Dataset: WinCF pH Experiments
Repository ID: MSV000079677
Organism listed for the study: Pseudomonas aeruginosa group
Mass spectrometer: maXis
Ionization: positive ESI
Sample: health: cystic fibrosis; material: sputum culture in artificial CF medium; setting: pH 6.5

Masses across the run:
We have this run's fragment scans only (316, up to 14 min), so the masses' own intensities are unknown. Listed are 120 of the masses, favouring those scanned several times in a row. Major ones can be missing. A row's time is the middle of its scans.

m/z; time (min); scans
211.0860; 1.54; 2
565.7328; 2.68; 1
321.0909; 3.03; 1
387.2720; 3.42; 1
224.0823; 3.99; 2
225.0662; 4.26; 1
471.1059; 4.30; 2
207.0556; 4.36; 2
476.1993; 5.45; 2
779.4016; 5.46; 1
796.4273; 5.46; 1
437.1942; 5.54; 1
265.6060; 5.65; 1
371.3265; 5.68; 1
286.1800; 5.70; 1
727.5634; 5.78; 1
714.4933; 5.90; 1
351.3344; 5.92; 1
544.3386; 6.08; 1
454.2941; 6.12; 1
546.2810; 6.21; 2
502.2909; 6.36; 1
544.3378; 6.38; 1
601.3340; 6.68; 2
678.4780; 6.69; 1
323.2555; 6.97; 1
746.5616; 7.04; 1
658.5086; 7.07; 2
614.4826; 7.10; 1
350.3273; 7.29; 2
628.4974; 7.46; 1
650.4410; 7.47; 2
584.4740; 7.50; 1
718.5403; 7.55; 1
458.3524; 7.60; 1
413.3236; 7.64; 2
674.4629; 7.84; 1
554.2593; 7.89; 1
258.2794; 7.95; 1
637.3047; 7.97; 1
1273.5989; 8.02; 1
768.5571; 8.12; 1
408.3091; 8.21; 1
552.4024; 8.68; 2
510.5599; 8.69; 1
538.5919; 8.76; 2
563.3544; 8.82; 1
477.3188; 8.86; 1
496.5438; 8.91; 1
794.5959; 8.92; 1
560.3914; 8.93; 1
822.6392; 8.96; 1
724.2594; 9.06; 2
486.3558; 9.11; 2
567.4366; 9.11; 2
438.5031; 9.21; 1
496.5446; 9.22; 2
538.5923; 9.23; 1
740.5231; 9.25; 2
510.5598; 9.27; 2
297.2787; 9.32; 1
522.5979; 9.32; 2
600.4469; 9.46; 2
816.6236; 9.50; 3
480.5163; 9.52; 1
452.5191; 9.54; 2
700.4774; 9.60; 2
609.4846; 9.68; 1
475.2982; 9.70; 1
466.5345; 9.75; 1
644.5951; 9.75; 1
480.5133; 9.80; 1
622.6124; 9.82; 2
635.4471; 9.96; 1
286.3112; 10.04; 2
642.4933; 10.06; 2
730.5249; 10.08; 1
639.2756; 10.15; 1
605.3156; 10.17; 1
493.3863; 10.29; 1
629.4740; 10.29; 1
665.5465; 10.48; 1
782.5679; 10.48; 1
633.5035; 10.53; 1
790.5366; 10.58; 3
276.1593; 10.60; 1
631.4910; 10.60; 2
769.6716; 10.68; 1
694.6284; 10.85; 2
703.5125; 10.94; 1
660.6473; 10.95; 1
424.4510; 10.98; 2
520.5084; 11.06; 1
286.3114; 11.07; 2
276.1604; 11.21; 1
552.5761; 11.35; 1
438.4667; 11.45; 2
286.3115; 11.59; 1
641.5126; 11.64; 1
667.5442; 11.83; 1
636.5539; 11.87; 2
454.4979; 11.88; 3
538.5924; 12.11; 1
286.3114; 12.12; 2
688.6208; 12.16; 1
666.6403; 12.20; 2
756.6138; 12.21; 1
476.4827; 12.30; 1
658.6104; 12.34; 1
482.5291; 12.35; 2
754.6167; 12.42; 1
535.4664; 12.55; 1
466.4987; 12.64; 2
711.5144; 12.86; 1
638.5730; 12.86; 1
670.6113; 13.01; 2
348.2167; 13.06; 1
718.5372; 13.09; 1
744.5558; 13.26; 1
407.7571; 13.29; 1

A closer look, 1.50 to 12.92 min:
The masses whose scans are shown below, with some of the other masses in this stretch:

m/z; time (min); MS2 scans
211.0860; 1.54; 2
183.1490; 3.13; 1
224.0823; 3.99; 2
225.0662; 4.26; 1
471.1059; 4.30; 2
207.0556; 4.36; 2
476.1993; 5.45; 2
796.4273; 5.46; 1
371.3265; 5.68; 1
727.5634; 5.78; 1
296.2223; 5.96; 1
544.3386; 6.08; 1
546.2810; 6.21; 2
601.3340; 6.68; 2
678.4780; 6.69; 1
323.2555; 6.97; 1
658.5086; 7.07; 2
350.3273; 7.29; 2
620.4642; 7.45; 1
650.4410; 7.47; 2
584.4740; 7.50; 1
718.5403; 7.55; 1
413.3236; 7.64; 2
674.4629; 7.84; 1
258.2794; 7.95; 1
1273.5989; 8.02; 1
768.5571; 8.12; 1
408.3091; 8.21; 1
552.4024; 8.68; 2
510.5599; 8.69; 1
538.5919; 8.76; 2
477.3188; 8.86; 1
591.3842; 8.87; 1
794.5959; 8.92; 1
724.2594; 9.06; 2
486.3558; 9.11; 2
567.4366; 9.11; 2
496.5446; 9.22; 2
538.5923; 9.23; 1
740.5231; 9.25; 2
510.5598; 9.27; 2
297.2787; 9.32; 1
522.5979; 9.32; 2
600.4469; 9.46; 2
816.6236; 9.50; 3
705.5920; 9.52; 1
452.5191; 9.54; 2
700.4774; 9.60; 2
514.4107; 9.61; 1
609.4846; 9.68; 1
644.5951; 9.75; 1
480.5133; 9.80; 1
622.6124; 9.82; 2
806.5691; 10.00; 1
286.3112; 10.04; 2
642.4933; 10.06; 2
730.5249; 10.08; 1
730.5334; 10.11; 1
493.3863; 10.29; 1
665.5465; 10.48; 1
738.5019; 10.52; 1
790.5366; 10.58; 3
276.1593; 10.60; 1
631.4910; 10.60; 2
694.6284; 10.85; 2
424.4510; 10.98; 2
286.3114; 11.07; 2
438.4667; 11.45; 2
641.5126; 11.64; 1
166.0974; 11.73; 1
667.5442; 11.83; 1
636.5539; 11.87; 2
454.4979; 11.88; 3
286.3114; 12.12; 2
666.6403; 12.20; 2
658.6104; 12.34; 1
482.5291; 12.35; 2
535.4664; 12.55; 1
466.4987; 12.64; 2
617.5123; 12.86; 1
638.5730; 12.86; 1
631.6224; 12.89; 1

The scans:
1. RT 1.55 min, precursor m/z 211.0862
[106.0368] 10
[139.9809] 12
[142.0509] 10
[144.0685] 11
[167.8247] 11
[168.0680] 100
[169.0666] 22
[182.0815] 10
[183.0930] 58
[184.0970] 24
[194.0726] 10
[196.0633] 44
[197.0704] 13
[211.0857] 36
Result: Ion C13H11N2O+, likely [M+H]+ of C13H10N2O; structure open. A better scan would help confirm this.
Peak assignments: 144.0685: C9H8N2+•; 168.0680: C11H8N2+•; 196.0633: C12H8N2O+•; 197.0704: C12H9N2O+ (CH2 lost); 211.0857: precursor
Candidates, with the chance of each: Pyocyanin, C[n+]1c2ccccc2nc2c([O-])cccc21 as [M+H]+: 31%; 1-Methoxyphenazine, COc1cccc2nc3ccccc3nc12 as [M+H]+: 12%; C[n+]1c2ccccc2nc2cc(O)ccc21 as [M]+: 12%; something else: 45%

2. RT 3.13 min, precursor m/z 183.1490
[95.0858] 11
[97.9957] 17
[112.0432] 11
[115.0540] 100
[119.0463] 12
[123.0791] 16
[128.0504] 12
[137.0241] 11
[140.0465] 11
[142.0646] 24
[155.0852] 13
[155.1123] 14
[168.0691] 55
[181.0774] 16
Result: Low-mass fragments fit 95.0858 C7H11+. No formula scored well. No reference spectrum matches.

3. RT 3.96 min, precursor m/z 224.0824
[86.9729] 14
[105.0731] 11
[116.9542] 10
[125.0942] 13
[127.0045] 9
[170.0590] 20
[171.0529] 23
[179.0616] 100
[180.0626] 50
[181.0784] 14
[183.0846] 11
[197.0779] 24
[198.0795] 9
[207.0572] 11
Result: Ion C13H10N3O+, likely [M+H]+ of C13H9N3O; structure open. Some main peaks are unassigned, so the spectrum may be mixed.

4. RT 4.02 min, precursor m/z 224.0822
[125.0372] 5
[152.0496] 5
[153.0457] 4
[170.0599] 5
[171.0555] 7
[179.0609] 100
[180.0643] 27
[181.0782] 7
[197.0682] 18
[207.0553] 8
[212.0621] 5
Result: Ion C13H10N3O+, likely [M+H]+ of C13H9N3O; structure open. A better scan would help confirm this.
Peak assignments: 152.0496: C11H6N+ (C2H4N2O lost); 170.0599: C11H8NO+ (C2H2N2 lost); 171.0555: C10H7N2O+ (C3H3N lost); 179.0609: C12H7N2+ (CH3NO lost); 207.0553: C13H7N2O+ (NH3 lost)
Candidates for C13H9N3O [M+H]+, with the chance of each: phenazine-1-carboxamide, NC(=O)c1cccc2nc3ccccc3nc12: 38%; something else: 62%

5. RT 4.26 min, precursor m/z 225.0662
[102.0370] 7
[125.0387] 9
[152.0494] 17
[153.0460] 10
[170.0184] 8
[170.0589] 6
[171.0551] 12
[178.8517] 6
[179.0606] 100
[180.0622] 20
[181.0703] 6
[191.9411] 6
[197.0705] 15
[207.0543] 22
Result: Tentatively phenazine-1-carboxylic acid, O=C(O)c1cccc2nc3ccccc3nc12 (C13H8N2O2, [M+H]+). Class: Diazanaphthalenes.
Peak assignments: 152.0494: C11H6N+ (C2H3NO2 lost); 170.0589: C11H8NO+ (C2HNO lost); 171.0551: C10H7N2O+ (C3H2O lost); 179.0606: C12H7N2+ (CH2O2 lost); 197.0705: C12H9N2O+ (CO lost); 207.0543: C13H7N2O+ (H2O lost)
Candidates for C13H8N2O2 [M+H]+, with the chance of each: phenazine-1-carboxylic acid, O=C(O)c1cccc2nc3ccccc3nc12: 58%; something else: 42%

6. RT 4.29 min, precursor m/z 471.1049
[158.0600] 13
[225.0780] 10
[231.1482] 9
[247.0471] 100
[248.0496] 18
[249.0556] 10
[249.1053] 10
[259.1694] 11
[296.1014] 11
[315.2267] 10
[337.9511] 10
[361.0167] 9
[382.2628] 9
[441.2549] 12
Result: Elutes with scan 5, and the two masses fit one molecule, C13H8N2O2, as [M+H]+ there and [2M+Na]+ here. Tentatively phenazine-1-carboxylic acid, O=C(O)c1cccc2nc3ccccc3nc12 (C13H8N2O2, [2M+Na]+). This ion alone may not settle the call.
Peak assignments: 158.0600: C10H8NO+; 249.0556: C16H9O3+

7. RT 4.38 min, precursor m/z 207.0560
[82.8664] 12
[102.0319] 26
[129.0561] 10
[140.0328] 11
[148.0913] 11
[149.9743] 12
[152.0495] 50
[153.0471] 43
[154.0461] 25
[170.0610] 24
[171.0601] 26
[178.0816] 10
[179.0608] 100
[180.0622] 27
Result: Composition C13H7N2O+; not identified further. Some main peaks are unassigned, so the spectrum may be mixed.

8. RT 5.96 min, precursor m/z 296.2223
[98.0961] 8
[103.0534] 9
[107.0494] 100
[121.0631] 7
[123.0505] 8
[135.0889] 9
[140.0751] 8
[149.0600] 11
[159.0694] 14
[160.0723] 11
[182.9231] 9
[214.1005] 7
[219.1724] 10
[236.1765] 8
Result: Composition C17H30NO3+; not identified further.
Peak assignments: 98.0961: C6H12N+; 103.0534: C8H7+; 107.0494: C7H7O+; 149.0600: C9H9O2+

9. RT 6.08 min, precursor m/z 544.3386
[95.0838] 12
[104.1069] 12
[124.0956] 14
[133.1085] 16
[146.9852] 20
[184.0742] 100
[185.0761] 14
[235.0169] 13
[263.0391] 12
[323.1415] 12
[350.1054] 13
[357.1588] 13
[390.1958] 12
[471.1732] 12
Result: Composition C28H51NO7P+; not identified further.

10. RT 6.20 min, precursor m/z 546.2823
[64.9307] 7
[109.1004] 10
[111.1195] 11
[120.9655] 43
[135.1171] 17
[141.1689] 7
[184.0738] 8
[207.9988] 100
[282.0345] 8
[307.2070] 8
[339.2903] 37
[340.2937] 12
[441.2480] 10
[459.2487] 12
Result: Tentatively the lipid LPS 18:1 (C24H46NO9P, [M+Na]+). A better scan would help confirm this.
Peak assignments: 109.1004: C8H13+; 135.1171: C10H15+; 207.9988: C3H8NNaO6P+; 307.2070: C22H27O+; 339.2903: C21H39O3+

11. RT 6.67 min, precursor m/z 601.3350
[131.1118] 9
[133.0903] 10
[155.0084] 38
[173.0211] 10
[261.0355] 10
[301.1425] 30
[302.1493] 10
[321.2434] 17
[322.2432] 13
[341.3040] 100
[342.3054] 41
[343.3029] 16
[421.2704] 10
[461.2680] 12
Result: Probably LPI 18:0, C27H53O12P, as [M+H]+.
Peak assignments: 173.0211: C3H10O6P+; 261.0355: C6H14O9P+; 321.2434: C20H33O3+; 341.3040: C21H41O3+; 421.2704: C21H42O6P+

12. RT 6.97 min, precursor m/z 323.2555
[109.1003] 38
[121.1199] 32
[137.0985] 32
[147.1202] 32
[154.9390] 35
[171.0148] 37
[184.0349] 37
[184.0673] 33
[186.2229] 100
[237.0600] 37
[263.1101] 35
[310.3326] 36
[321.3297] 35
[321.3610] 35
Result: Low-mass fragments fit 109.1003 C8H13+. No formula scored well. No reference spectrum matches.

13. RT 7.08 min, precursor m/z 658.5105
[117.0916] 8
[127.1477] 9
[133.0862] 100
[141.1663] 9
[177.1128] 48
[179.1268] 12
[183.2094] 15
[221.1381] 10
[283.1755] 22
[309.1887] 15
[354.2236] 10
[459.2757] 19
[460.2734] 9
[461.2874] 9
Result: Ion C33H72NO11+, likely [M+NH4]+ of C33H68O11; structure open. Class: Organooxygen compounds.
Peak assignments: 117.0916: C6H13O2+; 127.1477: C9H19+; 133.0862: C6H13O3+; 177.1128: C8H17O4+; 179.1268: C8H19O4+; 183.2094: C13H27+; 221.1381: C10H21O5+; 283.1755: C12H27O7+; 309.1887: C14H29O7+; 460.2734: C19H42NO11+
Candidates for C33H68O11 [M+NH4]+, with the chance of each: C13-Alcohol-10-ethoxylate, CCCCCCCCCCCCCOCCOCCOCCOCCOCCOCCOCCOCCOCCOCCO: 29%; something else: 71%

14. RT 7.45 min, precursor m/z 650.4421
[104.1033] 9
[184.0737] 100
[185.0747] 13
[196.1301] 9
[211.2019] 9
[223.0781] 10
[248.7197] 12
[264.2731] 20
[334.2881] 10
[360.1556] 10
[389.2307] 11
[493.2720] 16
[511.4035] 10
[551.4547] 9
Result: Probably PC 25:1;O, C33H64NO9P, as [M+H]+. A better scan would help confirm this.
Peak assignments: 184.0737: C5H15NO4P+; 389.2307: C16H38O8P+

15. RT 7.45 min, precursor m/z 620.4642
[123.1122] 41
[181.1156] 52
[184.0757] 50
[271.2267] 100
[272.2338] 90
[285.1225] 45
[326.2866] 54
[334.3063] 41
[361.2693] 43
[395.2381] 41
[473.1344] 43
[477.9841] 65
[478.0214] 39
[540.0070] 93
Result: Tentative composition C33H67NO7P+. Some main peaks are unassigned, so the spectrum may be mixed.

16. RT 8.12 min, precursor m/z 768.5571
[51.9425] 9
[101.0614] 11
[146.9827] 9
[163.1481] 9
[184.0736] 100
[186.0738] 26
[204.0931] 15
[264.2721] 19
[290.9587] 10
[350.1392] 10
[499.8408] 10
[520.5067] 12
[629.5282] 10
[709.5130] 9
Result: Tentative composition C43H79NO8P+. Class: Glycerophospholipids.
Peak assignments: 163.1481: C12H19+; 184.0736: C5H15NO4P+; 520.5067: C34H66NO2+; 629.5282: C37H74O5P+; 709.5130: C41H74O7P+ (C2H5NO lost)

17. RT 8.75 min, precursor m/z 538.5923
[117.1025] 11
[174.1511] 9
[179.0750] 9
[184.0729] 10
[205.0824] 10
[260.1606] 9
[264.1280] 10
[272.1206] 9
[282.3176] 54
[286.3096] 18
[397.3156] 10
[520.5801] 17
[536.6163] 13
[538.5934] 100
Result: Tentative composition C36H76NO+.

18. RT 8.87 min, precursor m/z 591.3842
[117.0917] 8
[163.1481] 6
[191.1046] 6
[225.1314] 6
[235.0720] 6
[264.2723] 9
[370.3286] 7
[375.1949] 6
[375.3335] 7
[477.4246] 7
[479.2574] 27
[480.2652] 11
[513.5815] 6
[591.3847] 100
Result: Low-mass fragments fit 163.1481 C12H19+, 117.0917 C6H13O2+. No formula scored well. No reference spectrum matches.

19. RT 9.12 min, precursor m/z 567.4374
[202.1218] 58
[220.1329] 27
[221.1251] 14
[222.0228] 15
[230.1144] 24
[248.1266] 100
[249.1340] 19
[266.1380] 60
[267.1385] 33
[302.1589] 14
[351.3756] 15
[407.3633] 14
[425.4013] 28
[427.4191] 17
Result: Ranked ion formulas (unconfirmed): C32H59N2O6+ 0.33. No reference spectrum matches.

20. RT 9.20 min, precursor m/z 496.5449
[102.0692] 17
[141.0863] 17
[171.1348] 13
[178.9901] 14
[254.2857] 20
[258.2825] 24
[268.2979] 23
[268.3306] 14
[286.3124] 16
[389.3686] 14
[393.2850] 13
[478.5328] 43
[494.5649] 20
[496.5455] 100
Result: Tentative composition C33H70NO+. Some main peaks are unassigned, so the spectrum may be mixed.

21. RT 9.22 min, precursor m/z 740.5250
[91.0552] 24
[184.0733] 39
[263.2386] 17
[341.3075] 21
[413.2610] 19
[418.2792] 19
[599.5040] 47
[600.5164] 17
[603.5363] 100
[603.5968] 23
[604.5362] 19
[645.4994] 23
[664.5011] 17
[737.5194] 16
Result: Tentative composition C41H75NO8P+. Class: Glycerophospholipids.
Peak assignments: 184.0733: C5H15NO4P+; 341.3075: C24H39N+•; 599.5040: C39H67O4+; 603.5363: C39H71O4+; 645.4994: C40H70O4P+ (CH5NO4 lost)

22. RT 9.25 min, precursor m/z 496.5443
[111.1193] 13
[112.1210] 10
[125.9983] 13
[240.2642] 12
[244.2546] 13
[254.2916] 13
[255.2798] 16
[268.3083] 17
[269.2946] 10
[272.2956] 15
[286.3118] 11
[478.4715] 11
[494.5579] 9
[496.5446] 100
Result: Tentative composition C33H70NO+. A better scan would help confirm this.

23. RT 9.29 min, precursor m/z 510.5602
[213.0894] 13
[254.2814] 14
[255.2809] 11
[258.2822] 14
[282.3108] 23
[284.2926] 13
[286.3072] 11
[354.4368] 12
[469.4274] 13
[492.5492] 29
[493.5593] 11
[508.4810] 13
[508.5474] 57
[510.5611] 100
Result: Tentative composition C34H72NO+.

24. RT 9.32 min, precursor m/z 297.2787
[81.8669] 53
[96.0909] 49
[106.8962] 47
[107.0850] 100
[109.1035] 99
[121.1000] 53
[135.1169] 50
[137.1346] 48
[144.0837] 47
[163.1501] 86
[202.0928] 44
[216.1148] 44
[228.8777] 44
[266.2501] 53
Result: Composition C19H37O2+; not identified further. Some main peaks are unassigned, so the spectrum may be mixed.

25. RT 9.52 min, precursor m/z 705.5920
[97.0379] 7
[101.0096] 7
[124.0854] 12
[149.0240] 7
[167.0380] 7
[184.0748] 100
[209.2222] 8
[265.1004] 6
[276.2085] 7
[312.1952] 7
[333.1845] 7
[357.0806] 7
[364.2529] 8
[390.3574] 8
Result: [M+H]+ of SM 34:0;O2, C39H81N2O6P (rule-based lipid annotation). Only the total of carbons and double bonds is known.
Peak assignments: 149.0240: C8H5O3+; 184.0748: C12H10NO+

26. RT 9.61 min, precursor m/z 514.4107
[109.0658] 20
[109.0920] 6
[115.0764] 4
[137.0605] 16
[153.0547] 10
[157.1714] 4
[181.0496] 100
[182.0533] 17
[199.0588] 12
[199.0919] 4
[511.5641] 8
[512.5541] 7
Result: Low-mass fragments fit 153.0547 C8H9O3+, 137.0605 C8H9O2+. No formula scored well. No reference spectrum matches.

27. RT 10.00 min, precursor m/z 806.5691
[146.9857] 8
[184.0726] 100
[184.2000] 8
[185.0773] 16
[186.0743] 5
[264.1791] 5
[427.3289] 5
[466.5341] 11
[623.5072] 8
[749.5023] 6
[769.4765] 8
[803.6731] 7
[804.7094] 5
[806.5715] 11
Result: Ion C46H81NO8P+, likely [M+H]+ of C46H80NO8P; structure open.
Peak assignments: 184.0726: C5H15NO4P+; 264.1791: C12H26NO5+; 466.5341: C32H68N+; 806.5715: precursor

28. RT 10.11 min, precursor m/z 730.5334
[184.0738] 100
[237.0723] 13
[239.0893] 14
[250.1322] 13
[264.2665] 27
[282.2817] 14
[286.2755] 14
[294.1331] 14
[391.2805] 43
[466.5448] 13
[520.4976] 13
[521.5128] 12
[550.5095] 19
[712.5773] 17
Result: Tentative composition C40H77NO8P+. A better scan would help confirm this.
Peak assignments: 184.0738: C5H15NO4P+; 264.2665: C18H34N+; 286.2755: C17H36NO2+; 294.1331: C15H20NO5+

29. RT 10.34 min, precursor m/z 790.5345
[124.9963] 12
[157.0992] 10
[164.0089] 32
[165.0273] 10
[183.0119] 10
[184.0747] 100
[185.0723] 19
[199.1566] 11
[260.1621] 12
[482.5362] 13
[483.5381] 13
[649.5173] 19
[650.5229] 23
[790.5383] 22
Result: Tentative composition C45H77NO8P+.
Peak assignments: 184.0747: C12H10NO+; 649.5173: C43H69O4+; 790.5383: precursor

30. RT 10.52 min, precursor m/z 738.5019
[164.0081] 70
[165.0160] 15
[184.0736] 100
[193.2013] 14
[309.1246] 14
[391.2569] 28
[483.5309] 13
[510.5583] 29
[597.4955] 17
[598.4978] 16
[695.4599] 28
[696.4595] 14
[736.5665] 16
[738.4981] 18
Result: Tentative composition C41H73NO8P+. A better scan would help confirm this.

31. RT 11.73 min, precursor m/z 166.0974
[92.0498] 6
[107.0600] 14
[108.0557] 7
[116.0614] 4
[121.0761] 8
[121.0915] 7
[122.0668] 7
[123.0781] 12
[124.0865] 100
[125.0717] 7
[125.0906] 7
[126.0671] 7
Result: Ion C8H12N3O+, likely [M+H]+ of C8H11N3O; structure open.
Peak assignments: 92.0498: C6H6N+ (C2H6N2O lost); 107.0600: C6H7N2+ (C2H5NO lost); 108.0557: C5H6N3+ (C3H6O lost); 121.0761: C7H9N2+ (CH3NO lost); 123.0781: C6H9N3+•; 124.0865: C6H10N3+ (C2H2O lost); 125.0717: C6H9N2O+ (C2H3N lost); 126.0671: C5H8N3O+ (C3H4 lost)
Candidates for C8H11N3O [M+H]+, with the chance of each: N-(4,6-dimethylpyrimidin-2-yl)acetamide, CC(=O)Nc1nc(C)cc(C)n1: 18%; something else: 82%

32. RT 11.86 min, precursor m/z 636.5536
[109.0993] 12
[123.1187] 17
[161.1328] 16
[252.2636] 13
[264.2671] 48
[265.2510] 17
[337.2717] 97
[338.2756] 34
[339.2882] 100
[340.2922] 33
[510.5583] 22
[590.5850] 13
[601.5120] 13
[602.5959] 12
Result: Composition C39H74NO5+; not identified further. Class: Glycerolipids.
Peak assignments: 161.1328: C12H17+; 264.2671: C18H34N+; 265.2510: C18H33O+; 337.2717: C21H37O3+; 339.2882: C21H39O3+

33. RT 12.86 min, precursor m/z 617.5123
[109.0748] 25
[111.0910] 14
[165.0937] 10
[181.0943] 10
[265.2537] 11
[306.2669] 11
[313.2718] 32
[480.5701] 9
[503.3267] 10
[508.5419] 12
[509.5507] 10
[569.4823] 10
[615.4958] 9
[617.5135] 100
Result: Composition C37H70NaO5+; not identified further. This ion alone may not settle the call.

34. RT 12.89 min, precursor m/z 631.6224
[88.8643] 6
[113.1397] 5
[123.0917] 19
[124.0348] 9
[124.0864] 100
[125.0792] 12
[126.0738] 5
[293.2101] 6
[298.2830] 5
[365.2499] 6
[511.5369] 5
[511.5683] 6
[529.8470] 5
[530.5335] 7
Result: Low-mass fragments fit 124.0864 C6H10N3+, 123.0917 C7H11N2+. No formula scored well. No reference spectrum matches.

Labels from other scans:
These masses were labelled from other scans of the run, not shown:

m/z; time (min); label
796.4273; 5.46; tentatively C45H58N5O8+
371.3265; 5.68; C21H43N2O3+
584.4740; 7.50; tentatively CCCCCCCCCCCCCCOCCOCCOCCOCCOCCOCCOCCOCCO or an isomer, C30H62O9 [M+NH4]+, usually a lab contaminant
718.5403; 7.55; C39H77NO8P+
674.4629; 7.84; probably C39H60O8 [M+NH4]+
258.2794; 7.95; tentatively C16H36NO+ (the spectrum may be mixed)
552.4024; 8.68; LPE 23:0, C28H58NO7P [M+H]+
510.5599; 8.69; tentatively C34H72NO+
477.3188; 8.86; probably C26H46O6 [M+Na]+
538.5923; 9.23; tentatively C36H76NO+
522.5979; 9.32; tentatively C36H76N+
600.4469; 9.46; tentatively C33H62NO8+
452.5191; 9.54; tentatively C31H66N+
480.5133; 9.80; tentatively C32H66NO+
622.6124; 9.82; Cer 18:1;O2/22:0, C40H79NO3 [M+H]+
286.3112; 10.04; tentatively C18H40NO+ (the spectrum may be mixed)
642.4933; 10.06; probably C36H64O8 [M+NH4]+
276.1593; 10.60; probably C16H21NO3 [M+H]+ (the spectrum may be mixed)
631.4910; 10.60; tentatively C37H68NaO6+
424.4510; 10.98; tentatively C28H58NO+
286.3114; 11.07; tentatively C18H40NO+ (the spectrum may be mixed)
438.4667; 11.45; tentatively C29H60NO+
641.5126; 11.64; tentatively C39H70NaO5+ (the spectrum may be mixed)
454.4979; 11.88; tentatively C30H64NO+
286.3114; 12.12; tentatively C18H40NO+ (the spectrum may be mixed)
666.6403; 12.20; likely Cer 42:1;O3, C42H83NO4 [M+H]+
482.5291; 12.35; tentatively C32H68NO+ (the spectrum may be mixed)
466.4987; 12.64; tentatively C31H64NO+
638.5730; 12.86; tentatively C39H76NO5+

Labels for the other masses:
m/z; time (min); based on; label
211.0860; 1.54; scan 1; probably C13H10N2O [M+H]+
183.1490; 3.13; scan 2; not assigned
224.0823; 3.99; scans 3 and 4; probably C13H9N3O [M+H]+ (the spectrum may be mixed)
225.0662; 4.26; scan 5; tentatively phenazine-1-carboxylic acid, C13H8N2O2 [M+H]+
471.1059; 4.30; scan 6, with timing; probably [2M+Na]+ of the molecule that gives 225.0662 (tentatively phenazine-1-carboxylic acid)
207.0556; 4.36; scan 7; probably C13H7N2O+ (the spectrum may be mixed)
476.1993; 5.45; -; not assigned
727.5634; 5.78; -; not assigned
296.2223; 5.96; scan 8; C17H30NO3+
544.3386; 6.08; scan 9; probably C28H51NO7P+
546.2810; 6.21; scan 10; tentatively LPS 18:1, C24H46NO9P [M+Na]+
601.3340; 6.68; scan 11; likely LPI 18:0, C27H53O12P [M+H]+
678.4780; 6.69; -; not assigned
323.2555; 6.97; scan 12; not assigned
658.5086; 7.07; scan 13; probably C33H68O11 [M+NH4]+
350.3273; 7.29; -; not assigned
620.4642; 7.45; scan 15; tentatively C33H67NO7P+ (the spectrum may be mixed)
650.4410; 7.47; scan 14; likely PC 25:1;O, C33H64NO9P [M+H]+
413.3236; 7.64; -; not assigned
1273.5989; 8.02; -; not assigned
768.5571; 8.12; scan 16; tentatively C43H79NO8P+
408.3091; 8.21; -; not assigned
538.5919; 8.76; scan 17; tentatively C36H76NO+
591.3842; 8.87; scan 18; not assigned
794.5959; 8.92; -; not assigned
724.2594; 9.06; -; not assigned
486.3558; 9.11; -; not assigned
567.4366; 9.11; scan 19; not assigned
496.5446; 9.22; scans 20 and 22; tentatively C33H70NO+ (the spectrum may be mixed)
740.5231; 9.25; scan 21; tentatively C41H75NO8P+
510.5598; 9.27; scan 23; tentatively C34H72NO+
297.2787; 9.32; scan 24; probably C19H37O2+ (the spectrum may be mixed)
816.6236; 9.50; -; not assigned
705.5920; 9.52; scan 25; SM 34:0;O2, C39H81N2O6P [M+H]+
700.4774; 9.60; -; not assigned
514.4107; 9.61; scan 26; not assigned
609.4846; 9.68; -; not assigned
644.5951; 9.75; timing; probably [M+Na]+ of the molecule that gives 622.6124 (Cer 18:1;O2/22:0)
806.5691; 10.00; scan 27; probably C46H80NO8P [M+H]+
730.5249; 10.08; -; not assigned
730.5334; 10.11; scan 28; tentatively C40H77NO8P+
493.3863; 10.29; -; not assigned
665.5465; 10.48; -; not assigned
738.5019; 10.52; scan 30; tentatively C41H73NO8P+
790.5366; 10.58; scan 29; tentatively C45H77NO8P+
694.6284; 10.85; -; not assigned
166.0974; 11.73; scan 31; probably C8H11N3O [M+H]+
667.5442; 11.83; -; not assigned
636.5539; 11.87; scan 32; C39H74NO5+
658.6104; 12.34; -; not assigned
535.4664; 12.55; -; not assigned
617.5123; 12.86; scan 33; probably C37H70NaO5+
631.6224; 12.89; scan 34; not assigned

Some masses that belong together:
- At 4.26 min, 2 masses probably come from one molecule, tentatively phenazine-1-carboxylic acid (C13H8N2O2): 225.0662 [M+H]+ and 471.1059 [2M+Na]+.
- At 9.82 min, 2 masses probably come from one molecule, Cer 18:1;O2/22:0 (C40H79NO3): 622.6124 [M+H]+ and 644.5951 [M+Na]+.